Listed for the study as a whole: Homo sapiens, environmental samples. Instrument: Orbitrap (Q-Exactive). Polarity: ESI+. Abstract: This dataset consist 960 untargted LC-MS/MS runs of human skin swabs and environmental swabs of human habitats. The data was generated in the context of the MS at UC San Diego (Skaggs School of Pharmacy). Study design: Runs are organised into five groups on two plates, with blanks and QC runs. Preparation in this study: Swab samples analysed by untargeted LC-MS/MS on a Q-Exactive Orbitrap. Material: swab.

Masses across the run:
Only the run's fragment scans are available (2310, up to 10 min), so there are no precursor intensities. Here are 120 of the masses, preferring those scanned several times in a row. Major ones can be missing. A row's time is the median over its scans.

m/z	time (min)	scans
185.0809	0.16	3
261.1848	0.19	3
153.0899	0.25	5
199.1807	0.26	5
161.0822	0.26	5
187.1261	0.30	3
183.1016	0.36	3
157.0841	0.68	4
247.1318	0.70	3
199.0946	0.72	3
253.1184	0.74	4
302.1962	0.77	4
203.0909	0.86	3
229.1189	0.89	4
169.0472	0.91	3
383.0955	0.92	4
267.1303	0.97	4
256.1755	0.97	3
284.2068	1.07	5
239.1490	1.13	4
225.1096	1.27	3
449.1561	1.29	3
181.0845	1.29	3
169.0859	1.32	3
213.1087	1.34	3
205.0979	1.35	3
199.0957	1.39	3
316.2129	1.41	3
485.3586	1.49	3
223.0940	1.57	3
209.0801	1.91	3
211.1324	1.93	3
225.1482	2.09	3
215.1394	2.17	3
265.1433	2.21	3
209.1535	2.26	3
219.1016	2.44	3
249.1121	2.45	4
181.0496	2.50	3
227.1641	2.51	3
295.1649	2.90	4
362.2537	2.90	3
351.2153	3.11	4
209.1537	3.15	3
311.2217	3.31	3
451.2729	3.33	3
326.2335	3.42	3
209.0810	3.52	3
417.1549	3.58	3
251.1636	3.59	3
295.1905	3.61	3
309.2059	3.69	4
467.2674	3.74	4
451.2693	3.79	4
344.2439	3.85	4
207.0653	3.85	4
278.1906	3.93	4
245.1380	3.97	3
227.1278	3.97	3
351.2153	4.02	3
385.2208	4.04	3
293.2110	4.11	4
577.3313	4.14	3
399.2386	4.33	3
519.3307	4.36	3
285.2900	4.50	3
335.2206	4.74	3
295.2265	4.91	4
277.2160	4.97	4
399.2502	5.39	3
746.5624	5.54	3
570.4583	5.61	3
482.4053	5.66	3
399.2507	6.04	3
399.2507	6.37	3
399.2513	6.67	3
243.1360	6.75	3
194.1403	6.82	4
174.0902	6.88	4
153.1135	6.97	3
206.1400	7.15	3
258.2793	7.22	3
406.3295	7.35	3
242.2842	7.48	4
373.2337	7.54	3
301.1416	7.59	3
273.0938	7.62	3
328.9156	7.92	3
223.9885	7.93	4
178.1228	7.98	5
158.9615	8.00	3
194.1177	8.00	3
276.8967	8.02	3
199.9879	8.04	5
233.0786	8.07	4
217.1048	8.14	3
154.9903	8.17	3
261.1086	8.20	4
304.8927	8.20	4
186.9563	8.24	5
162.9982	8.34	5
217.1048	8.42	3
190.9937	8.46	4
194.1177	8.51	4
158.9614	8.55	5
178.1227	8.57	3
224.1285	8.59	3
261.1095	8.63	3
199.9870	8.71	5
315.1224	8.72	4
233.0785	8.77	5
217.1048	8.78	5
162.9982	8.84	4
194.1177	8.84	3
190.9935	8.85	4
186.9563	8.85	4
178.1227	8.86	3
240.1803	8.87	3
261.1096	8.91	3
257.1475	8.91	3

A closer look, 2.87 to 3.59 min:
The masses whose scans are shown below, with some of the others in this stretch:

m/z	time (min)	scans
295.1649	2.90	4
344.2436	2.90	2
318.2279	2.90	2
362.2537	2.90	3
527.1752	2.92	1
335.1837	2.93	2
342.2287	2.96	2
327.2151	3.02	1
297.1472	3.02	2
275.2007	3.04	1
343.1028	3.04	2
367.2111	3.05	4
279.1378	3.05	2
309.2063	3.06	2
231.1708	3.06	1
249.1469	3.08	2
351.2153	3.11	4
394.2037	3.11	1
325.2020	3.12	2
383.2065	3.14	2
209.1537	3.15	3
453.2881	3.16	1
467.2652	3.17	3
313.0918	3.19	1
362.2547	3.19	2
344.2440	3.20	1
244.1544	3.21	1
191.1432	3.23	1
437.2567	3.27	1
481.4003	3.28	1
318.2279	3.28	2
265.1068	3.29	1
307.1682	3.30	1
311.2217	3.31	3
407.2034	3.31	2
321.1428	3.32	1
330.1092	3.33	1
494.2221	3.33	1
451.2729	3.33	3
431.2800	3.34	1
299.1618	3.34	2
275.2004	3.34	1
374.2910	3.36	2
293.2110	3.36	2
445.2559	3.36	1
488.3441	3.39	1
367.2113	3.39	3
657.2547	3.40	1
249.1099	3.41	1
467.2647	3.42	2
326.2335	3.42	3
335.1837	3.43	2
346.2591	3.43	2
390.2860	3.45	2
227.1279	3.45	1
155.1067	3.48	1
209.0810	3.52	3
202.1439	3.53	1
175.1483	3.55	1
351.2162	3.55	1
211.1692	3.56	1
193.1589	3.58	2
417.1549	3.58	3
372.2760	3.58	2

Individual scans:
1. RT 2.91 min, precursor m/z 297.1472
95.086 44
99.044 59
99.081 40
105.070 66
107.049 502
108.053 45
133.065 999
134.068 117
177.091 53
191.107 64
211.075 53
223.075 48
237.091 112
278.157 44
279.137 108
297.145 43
Ion formula C19H21O3+; adduct and structure open.
Peak assignments: 237.091 C16H13O2+ (loss of C3H8O); 223.075 C15H11O2+ (loss of C4H10O); 211.075 C14H11O2+ (loss of C5H10O); 191.107 C12H15O2+; 177.091 C11H13O2+; 133.065 C9H9O+; 107.049 C7H7O+; 105.070 C8H9+; 99.081 C6H11O+; 99.044 C5H7O2+; 95.086 C7H11+

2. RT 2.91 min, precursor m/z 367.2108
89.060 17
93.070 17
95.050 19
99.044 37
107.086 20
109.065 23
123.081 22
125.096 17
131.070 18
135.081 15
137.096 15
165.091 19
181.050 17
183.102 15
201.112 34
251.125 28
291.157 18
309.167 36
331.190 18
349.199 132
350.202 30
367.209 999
Ion formula C18H32NaO6+; adduct and structure open. Another ion of the same compound would help confirm this.
Peak assignments: 367.209 precursor; 349.199 C18H30NaO5+ (loss of H2O); 309.167 C15H26NaO5+ (loss of C3H6O); 291.157 C15H24NaO4+ (loss of C3H8O2); 251.125 C12H20NaO4+; 201.112 C10H17O4+; 183.102 C10H15O3+; 181.050 C9H9O4+; 165.091 C10H13O2+; 137.096 C9H13O+; 135.081 C9H11O+; 131.070 C6H11O3+; 109.065 C7H9O+; 107.086 C8H11+; 99.044 C5H7O2+; 95.050 C6H7O+; 93.070 C7H9+; 89.060 C4H9O2+

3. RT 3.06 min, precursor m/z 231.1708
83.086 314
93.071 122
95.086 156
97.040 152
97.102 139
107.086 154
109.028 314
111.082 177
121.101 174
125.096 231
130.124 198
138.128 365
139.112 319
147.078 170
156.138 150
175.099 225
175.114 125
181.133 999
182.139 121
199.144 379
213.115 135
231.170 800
Ion formula probably C11H23N2O3+. A better scan would help confirm this.
Peak assignments: 231.170 precursor; 199.144 C10H19N2O2+ (loss of CH4O); 181.133 C10H17N2O+; 156.138 C9H18NO+ (loss of C2H5NO2); 139.112 C9H15O+ (loss of C2H8N2O2); 138.128 C9H16N+ (loss of C2H7NO3); 121.101 C9H13+; 107.086 C8H11+; 97.102 C7H13+; 97.040 C4H5N2O+; 95.086 C7H11+; 93.071 C7H9+; 83.086 C6H11+

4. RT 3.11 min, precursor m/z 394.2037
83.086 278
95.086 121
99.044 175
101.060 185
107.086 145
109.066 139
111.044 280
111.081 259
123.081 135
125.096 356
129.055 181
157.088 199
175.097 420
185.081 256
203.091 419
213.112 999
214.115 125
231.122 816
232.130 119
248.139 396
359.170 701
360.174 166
Small ions: 129.055 C6H9O3+, 111.081 C7H11O+, 111.044 C6H7O2+, 107.086 C8H11+, 101.060 C5H9O2+, 99.044 C5H7O2+, 95.086 C7H11+, 83.086 C6H11+.

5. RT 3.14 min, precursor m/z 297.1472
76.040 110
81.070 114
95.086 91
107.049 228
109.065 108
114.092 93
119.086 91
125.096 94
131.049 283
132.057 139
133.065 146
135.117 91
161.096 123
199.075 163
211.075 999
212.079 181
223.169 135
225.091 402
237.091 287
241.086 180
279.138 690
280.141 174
C19H21O3+; most likely C19H20O3 as [M+H]+. No structure assigned.
Peak assignments: 279.138 C19H19O2+ (loss of H2O); 241.086 C15H13O3+ (loss of C4H8); 237.091 C16H13O2+ (loss of C3H8O); 225.091 C15H13O2+ (loss of C4H8O); 211.075 C14H11O2+ (loss of C5H10O); 199.075 C13H11O2+ (loss of C6H10O); 161.096 C11H13O+; 135.117 C10H15+; 133.065 C9H9O+; 132.057 C9H8O+•; 131.049 C9H7O+; 119.086 C9H11+; 109.065 C7H9O+; 107.049 C7H7O+; 95.086 C7H11+; 81.070 C6H9+
Structure candidates for C19H20O3 [M+H]+, most likely first: Acerogenin L, O=C1CCCCc2ccc(cc2)Oc2cc(ccc2O)CC1 (0.06); Oc1ccc2cc1Oc1ccc(cc1)CCC(O)CCC=C2 (in silico) (0.04); none of these (0.90)

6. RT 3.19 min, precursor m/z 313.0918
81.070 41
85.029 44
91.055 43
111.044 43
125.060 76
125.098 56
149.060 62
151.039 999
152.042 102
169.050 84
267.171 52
Ion formula C14H17O8+; adduct and structure open.
Peak assignments: 169.050 C8H9O4+; 151.039 C8H7O3+; 149.060 C9H9O2+; 125.060 C7H9O2+; 111.044 C6H7O2+; 91.055 C7H7+; 85.029 C4H5O2+; 81.070 C6H9+

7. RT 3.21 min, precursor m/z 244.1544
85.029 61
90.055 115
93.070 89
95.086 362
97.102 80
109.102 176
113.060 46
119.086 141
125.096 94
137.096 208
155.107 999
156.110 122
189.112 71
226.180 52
Ion formula C12H22NO4+; adduct and structure open.
Peak assignments: 189.112 C9H17O4+ (loss of C3H5N); 155.107 C9H15O2+ (loss of C3H7NO2); 137.096 C9H13O+; 119.086 C9H11+; 113.060 C6H9O2+; 109.102 C8H13+; 97.102 C7H13+; 95.086 C7H11+; 93.070 C7H9+; 90.055 C3H8NO2+; 85.029 C4H5O2+

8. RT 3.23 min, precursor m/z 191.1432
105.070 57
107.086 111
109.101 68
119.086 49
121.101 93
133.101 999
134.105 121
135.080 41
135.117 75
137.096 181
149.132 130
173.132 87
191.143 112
Ion formula C13H19O+; adduct and structure open.
Peak assignments: 191.143 precursor; 173.132 C13H17+ (loss of H2O); 149.132 C11H17+ (loss of C2H2O); 137.096 C9H13O+ (loss of C4H6); 135.117 C10H15+ (loss of C3H4O); 135.080 C9H11O+ (loss of C4H8); 133.101 C10H13+ (loss of C3H6O); 121.101 C9H13+ (loss of C4H6O); 119.086 C9H11+ (loss of C4H8O); 109.101 C8H13+ (loss of C5H6O); 107.086 C8H11+ (loss of C5H8O); 105.070 C8H9+ (loss of C5H10O)
Structure candidates, most likely first: CC1=CC(=O)CC(C)(C)C1C=CC(C)O as [M+H-H2O]+ (0.04); 4-(2,6,6-Trimethylcyclohexa-1,3-dienyl)but-3-en-2-one, CC(=O)C=CC1=C(C)C=CCC1(C)C as [M+H]+ (0.04); CC(=O)C=CC1C(C)=CCC(O)C1(C)C as [M+H-H2O]+ (0.04); Megastigmatrienone, C=CC=CC1C(C)=CC(=O)CC1(C)C as [M+H]+ (0.03); none of these (0.85)

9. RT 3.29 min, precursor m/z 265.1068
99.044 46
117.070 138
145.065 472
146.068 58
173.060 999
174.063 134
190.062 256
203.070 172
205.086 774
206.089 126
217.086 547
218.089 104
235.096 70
Ion formula C14H17O5+; adduct and structure open.
Peak assignments: 235.096 C13H15O4+ (loss of CH2O); 217.086 C13H13O3+ (loss of CH4O2); 205.086 C12H13O3+ (loss of C2H4O2); 203.070 C12H11O3+ (loss of C2H6O2); 190.062 C11H10O3+•; 173.060 C11H9O2+ (loss of C3H8O3); 145.065 C10H9O+; 117.070 C9H9+; 99.044 C5H7O2+

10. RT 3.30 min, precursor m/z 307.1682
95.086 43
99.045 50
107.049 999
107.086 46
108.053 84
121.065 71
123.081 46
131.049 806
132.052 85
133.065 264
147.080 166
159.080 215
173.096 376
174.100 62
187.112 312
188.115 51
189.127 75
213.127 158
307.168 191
Ion formula C21H23O2+; adduct and structure open.
Peak assignments: 307.168 precursor; 213.127 C15H17O+ (loss of C6H6O); 189.127 C13H17O+; 187.112 C13H15O+; 173.096 C12H13O+; 159.080 C11H11O+; 147.080 C10H11O+; 133.065 C9H9O+; 131.049 C9H7O+; 121.065 C8H9O+; 107.086 C8H11+; 107.049 C7H7O+; 99.045 C5H7O2+; 95.086 C7H11+

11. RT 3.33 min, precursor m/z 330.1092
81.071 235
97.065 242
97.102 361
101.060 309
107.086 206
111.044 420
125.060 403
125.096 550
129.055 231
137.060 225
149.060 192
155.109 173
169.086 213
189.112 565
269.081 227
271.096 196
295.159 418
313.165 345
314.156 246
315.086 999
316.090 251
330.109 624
Small ions: 129.055 C6H9O3+, 125.060 C7H9O2+, 111.044 C6H7O2+, 107.086 C8H11+, 101.060 C5H9O2+, 97.102 C7H13+, 97.065 C6H9O+, 81.071 C6H9+. Formula candidates: C14H21NO6P+ 0.13.

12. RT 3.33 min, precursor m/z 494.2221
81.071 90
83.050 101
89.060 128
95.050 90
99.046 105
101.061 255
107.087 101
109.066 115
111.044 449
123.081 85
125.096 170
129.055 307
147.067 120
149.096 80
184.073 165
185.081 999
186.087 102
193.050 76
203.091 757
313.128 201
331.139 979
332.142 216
[M+NH4]+ of C21H32O12; best candidate, uncertain: O=C(O)CCCCC(=O)OCC(COC(=O)CCCCC(=O)O)OC(=O)CCCCC(=O)O.
Peak assignments: 331.139 C15H23O8+; 313.128 C15H21O7+; 203.091 C9H15O5+; 193.050 C10H9O4+; 185.081 C9H13O4+; 149.096 C10H13O+; 129.055 C6H9O3+; 111.044 C6H7O2+; 95.050 C6H7O+; 89.060 C4H9O2+; 83.050 C5H7O+; 81.071 C6H9+
Structure candidates for C21H32O12 [M+NH4]+, most likely first: O=C(O)CCCCC(=O)OCC(COC(=O)CCCCC(=O)O)OC(=O)CCCCC(=O)O (0.66); none of these (0.34)

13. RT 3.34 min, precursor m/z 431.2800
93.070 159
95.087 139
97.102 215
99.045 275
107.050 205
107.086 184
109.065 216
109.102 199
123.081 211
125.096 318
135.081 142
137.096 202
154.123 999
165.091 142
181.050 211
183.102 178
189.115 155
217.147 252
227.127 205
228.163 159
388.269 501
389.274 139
Small ions: 135.081 C9H11O+, 109.102 C8H13+, 109.065 C7H9O+, 107.086 C8H11+, 107.050 C7H7O+, 99.045 C5H7O2+, 97.102 C7H13+, 93.070 C7H9+.

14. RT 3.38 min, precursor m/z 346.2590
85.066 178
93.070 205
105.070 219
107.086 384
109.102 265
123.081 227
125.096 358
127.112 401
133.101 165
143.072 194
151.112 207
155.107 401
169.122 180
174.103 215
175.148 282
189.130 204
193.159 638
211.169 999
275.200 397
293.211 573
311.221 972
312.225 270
C18H36NO5+; most likely C18H32O5 as [M+NH4]+. No structure assigned.
Peak assignments: 311.221 C18H31O4+ (loss of H2O + NH3); 293.211 C18H29O3+ (loss of 2 H2O + NH3); 275.200 C18H27O2+; 211.169 C13H23O2+; 175.148 C13H19+; 169.122 C10H17O2+; 155.107 C9H15O2+; 151.112 C10H15O+; 133.101 C10H13+; 127.112 C8H15O+; 109.102 C8H13+; 107.086 C8H11+; 105.070 C8H9+; 93.070 C7H9+

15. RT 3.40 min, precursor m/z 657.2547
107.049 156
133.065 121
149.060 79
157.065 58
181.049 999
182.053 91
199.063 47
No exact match. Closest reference: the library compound, O=C(CCc1ccc(O)cc1)CC(CCc1ccc(O)cc1)OC1OC(COC(=O)C=Cc2ccc(O)cc2)C(O)C(O)C1O ([M+H]+ 623.2487), shifted by +34.0055 (+H2O2). Formula C34H40O13, [M+H]+. Likely change: two hydroxyls across a double bond. The link is tentative.
Peak assignments: 181.049 C9H9O4+; 157.065 C11H9O+; 149.060 C9H9O2+; 133.065 C9H9O+; 107.049 C7H7O+

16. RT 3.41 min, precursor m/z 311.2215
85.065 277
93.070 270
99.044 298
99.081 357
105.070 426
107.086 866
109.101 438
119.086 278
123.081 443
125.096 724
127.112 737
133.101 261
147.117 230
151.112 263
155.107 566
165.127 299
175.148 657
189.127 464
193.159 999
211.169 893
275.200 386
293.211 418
Ion formula C18H31O4+; adduct and structure open.
Peak assignments: 293.211 C18H29O3+ (loss of H2O); 275.200 C18H27O2+ (loss of 2 H2O); 211.169 C13H23O2+; 193.159 C13H21O+; 175.148 C13H19+; 165.127 C11H17O+; 155.107 C9H15O2+; 151.112 C10H15O+; 147.117 C11H15+; 133.101 C10H13+; 127.112 C8H15O+; 119.086 C9H11+; 109.101 C8H13+; 107.086 C8H11+; 105.070 C8H9+; 99.081 C6H11O+; 99.044 C5H7O2+; 93.070 C7H9+; 85.065 C5H9O+

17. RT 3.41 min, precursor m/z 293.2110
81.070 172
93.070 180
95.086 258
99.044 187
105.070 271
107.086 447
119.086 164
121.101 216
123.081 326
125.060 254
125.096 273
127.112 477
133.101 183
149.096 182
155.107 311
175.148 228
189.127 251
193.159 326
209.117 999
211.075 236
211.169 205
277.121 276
Elutes with scan 14, and together they fit one molecule, C18H32O5, as [M+NH4]+ there and [M+H-2H2O]+ here. So this ion is probably C18H29O3+.
Peak assignments: 211.169 C13H23O2+ (loss of C5H6O); 209.117 C12H17O3+ (loss of C6H12); 193.159 C13H21O+; 189.127 C13H17O+; 175.148 C13H19+; 155.107 C9H15O2+; 149.096 C10H13O+; 133.101 C10H13+; 127.112 C8H15O+; 125.060 C7H9O2+; 121.101 C9H13+; 119.086 C9H11+; 107.086 C8H11+; 105.070 C8H9+; 99.044 C5H7O2+; 95.086 C7H11+; 93.070 C7H9+; 81.070 C6H9+

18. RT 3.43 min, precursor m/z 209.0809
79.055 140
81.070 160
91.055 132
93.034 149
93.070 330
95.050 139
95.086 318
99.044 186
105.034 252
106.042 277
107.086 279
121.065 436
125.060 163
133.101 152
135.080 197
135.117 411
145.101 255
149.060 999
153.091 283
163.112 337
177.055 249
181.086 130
Ion formula C11H13O4+; adduct and structure open.
Peak assignments: 181.086 C10H13O3+ (loss of CO); 177.055 C10H9O3+ (loss of CH4O); 153.091 C9H13O2+ (loss of C2O2); 149.060 C9H9O2+ (loss of C2H4O2); 135.080 C9H11O+ (loss of C2H2O3); 125.060 C7H9O2+ (loss of C4H4O2); 121.065 C8H9O+ (loss of C3H4O3); 107.086 C8H11+; 106.042 C7H6O+•; 105.034 C7H5O+; 99.044 C5H7O2+; 95.086 C7H11+; 95.050 C6H7O+; 93.070 C7H9+; 93.034 C6H5O+; 91.055 C7H7+; 81.070 C6H9+; 79.055 C6H7+

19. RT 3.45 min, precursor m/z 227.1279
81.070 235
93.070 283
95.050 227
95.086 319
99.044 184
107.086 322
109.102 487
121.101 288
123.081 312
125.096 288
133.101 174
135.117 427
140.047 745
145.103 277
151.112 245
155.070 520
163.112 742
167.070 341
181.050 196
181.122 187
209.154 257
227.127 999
Ion formula C12H19O4+; adduct and structure open.
Peak assignments: 227.127 precursor; 181.122 C11H17O2+ (loss of CH2O2); 167.070 C9H11O3+ (loss of C3H8O); 163.112 C11H15O+ (loss of CH2O2 + H2O); 155.070 C8H11O3+ (loss of C4H8O); 151.112 C10H15O+ (loss of C2H4O3); 140.047 C7H8O3+•; 135.117 C10H15+ (loss of C2H4O4); 133.101 C10H13+ (loss of C2H6O4); 121.101 C9H13+; 109.102 C8H13+; 107.086 C8H11+; 99.044 C5H7O2+; 95.086 C7H11+; 95.050 C6H7O+; 93.070 C7H9+; 81.070 C6H9+

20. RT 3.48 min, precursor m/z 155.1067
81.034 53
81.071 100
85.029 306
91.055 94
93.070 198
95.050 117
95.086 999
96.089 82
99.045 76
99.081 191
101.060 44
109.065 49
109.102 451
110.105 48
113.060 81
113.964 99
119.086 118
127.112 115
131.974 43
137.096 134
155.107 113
Ion formula C9H15O2+; adduct and structure open.
Peak assignments: 155.107 precursor; 137.096 C9H13O+ (loss of H2O); 127.112 C8H15O+ (loss of CO); 119.086 C9H11+ (loss of 2 H2O); 113.060 C6H9O2+ (loss of C3H6); 109.102 C8H13+ (loss of CH2O2); 109.065 C7H9O+ (loss of C2H6O); 101.060 C5H9O2+ (loss of C4H6); 99.081 C6H11O+ (loss of C3H4O); 99.045 C5H7O2+ (loss of C4H8); 95.086 C7H11+ (loss of C2H4O2); 95.050 C6H7O+ (loss of C3H8O); 93.070 C7H9+ (loss of C2H6O2); 91.055 C7H7+; 85.029 C4H5O2+ (loss of C5H10); 81.071 C6H9+ (loss of C3H6O2); 81.034 C5H5O+ (loss of C4H10O)

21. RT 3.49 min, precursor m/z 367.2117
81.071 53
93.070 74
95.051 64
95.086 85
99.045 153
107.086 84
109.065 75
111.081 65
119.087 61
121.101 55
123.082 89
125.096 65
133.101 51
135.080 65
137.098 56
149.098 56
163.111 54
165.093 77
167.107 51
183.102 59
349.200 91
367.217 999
Small ions: 133.101 C10H13+, 121.101 C9H13+, 111.081 C7H11O+, 109.065 C7H9O+, 107.086 C8H11+, 99.045 C5H7O2+, 95.086 C7H11+, 93.070 C7H9+, 81.071 C6H9+.

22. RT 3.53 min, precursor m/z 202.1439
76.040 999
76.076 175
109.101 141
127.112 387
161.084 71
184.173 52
Ion formula probably C10H20NO3+. Another ion of the same compound would help confirm this.
Peak assignments: 127.112 C8H15O+ (loss of C2H5NO2); 109.101 C8H13+ (loss of C2H7NO3); 76.076 C3H10NO+; 76.040 C2H6NO2+

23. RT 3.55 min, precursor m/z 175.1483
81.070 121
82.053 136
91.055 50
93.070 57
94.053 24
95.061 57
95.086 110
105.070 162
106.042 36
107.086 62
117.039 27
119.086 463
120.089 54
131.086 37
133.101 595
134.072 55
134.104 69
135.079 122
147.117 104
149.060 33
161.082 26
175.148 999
Ion formula C13H19+; adduct and structure open.
Peak assignments: 175.148 precursor; 147.117 C11H15+ (loss of C2H4); 133.101 C10H13+ (loss of C3H6); 131.086 C10H11+ (loss of C3H8); 119.086 C9H11+ (loss of C4H8); 107.086 C8H11+ (loss of C5H8); 105.070 C8H9+ (loss of C5H10); 95.086 C7H11+ (loss of C6H8); 93.070 C7H9+ (loss of C6H10); 91.055 C7H7+ (loss of C6H12); 81.070 C6H9+ (loss of C7H10)

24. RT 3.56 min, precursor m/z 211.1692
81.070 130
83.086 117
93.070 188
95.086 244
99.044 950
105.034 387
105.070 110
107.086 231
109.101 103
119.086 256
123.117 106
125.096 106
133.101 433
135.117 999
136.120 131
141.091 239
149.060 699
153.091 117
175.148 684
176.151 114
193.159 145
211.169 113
C13H23O2+; most likely C13H22O2 as [M+H]+. No structure assigned.
Peak assignments: 211.169 precursor; 193.159 C13H21O+ (loss of H2O); 175.148 C13H19+ (loss of 2 H2O); 153.091 C9H13O2+ (loss of C4H10); 141.091 C8H13O2+ (loss of C5H10); 135.117 C10H15+ (loss of C3H8O2); 133.101 C10H13+; 123.117 C9H15+ (loss of C4H8O2); 109.101 C8H13+; 107.086 C8H11+; 105.070 C8H9+; 99.044 C5H7O2+; 95.086 C7H11+; 93.070 C7H9+; 83.086 C6H11+; 81.070 C6H9+

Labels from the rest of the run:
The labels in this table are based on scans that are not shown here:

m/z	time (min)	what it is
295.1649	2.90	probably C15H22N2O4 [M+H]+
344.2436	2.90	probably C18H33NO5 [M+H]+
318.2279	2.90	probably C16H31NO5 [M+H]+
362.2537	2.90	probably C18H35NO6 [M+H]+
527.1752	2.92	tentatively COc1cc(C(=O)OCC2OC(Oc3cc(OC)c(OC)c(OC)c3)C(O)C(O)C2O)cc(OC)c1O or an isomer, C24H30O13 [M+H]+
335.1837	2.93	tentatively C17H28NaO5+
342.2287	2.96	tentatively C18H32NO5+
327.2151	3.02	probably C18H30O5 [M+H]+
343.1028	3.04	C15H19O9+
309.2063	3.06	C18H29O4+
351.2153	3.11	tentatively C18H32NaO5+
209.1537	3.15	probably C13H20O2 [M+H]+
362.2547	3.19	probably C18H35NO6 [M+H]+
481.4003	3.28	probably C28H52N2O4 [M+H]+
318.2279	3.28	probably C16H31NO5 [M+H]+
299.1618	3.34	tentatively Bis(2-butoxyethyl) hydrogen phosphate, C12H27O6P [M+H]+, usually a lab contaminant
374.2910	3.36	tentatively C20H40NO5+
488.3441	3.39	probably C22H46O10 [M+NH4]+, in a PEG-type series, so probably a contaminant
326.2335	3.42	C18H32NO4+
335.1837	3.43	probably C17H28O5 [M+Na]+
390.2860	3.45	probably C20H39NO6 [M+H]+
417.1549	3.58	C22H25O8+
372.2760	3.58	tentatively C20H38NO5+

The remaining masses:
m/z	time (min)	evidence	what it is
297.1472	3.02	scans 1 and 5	probably C19H20O3 [M+H]+
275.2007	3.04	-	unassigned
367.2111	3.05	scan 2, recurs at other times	probably C18H32NaO6+ (perhaps background, or a peak's tail)
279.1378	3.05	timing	probably [M+H-H2O]+ of the molecule that gives 297.1472 (C19H20O3)
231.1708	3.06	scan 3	tentatively C11H23N2O3+
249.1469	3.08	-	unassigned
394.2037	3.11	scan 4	unassigned
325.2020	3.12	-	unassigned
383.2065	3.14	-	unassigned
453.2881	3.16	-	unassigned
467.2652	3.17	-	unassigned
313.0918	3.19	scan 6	C14H17O8+
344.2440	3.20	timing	probably [M+H-H2O]+ of the molecule that gives 362.2547 (C18H35NO6)
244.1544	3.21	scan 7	C12H22NO4+
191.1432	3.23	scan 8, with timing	probably [M+H-H2O]+ of the molecule that gives 209.1537 (C13H20O2)
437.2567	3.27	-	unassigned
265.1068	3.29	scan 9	C14H17O5+
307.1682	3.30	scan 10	C21H23O2+
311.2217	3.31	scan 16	C18H31O4+
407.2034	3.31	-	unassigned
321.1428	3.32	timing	probably [M+Na]+ of the molecule that gives 299.1618 (tentatively Bis(2-butoxyethyl) hydrogen phosphate), usually a lab contaminant
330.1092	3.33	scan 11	unassigned
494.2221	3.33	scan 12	tentatively O=C(O)CCCCC(=O)OCC(COC(=O)CCCCC(=O)O)OC(=O)CCCCC(=O)O, C21H32O12 [M+NH4]+, usually a lab contaminant
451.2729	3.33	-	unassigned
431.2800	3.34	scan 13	unassigned
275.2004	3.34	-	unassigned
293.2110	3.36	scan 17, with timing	probably [M+H-2H2O]+ of the molecule that gives 346.2591 (C18H32O5)
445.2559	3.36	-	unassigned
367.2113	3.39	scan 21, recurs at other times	unassigned (perhaps background, or a peak's tail)
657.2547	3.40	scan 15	probably C34H40O13 [M+H]+
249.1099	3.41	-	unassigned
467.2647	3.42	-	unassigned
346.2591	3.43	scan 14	probably C18H32O5 [M+NH4]+
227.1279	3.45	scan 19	C12H19O4+
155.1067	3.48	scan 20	C9H15O2+
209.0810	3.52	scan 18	C11H13O4+
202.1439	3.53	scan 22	tentatively C10H20NO3+
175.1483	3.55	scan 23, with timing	probably [M+H-2H2O]+ of the molecule that gives 211.1692 (C13H22O2)
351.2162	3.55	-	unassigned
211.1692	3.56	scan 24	probably C13H22O2 [M+H]+
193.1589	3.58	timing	probably [M+H-H2O]+ of the molecule that gives 211.1692 (C13H22O2)

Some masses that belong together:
- At 3.02 min, 2 masses probably come from one molecule, C19H20O3: 297.1472 [M+H]+ and 279.1378 [M+H-H2O]+.
- At 3.15 min, 2 masses probably come from one molecule, C13H20O2: 209.1537 [M+H]+ and 191.1432 [M+H-H2O]+.
- At 3.19 min, 2 masses probably come from one molecule, C18H35NO6: 362.2547 [M+H]+ and 344.2440 [M+H-H2O]+.
- At 3.34 min, 2 masses probably come from one molecule, tentatively Bis(2-butoxyethyl) hydrogen phosphate (C12H27O6P), usually a lab contaminant: 299.1618 [M+H]+ and 321.1428 [M+Na]+.
- At 3.43 min, 2 masses probably come from one molecule, C18H32O5: 346.2591 [M+NH4]+ and 293.2110 [M+H-2H2O]+.
- At 3.56 min, 3 masses probably come from one molecule, C13H22O2: 211.1692 [M+H]+, 193.1589 [M+H-H2O]+ and 175.1483 [M+H-2H2O]+.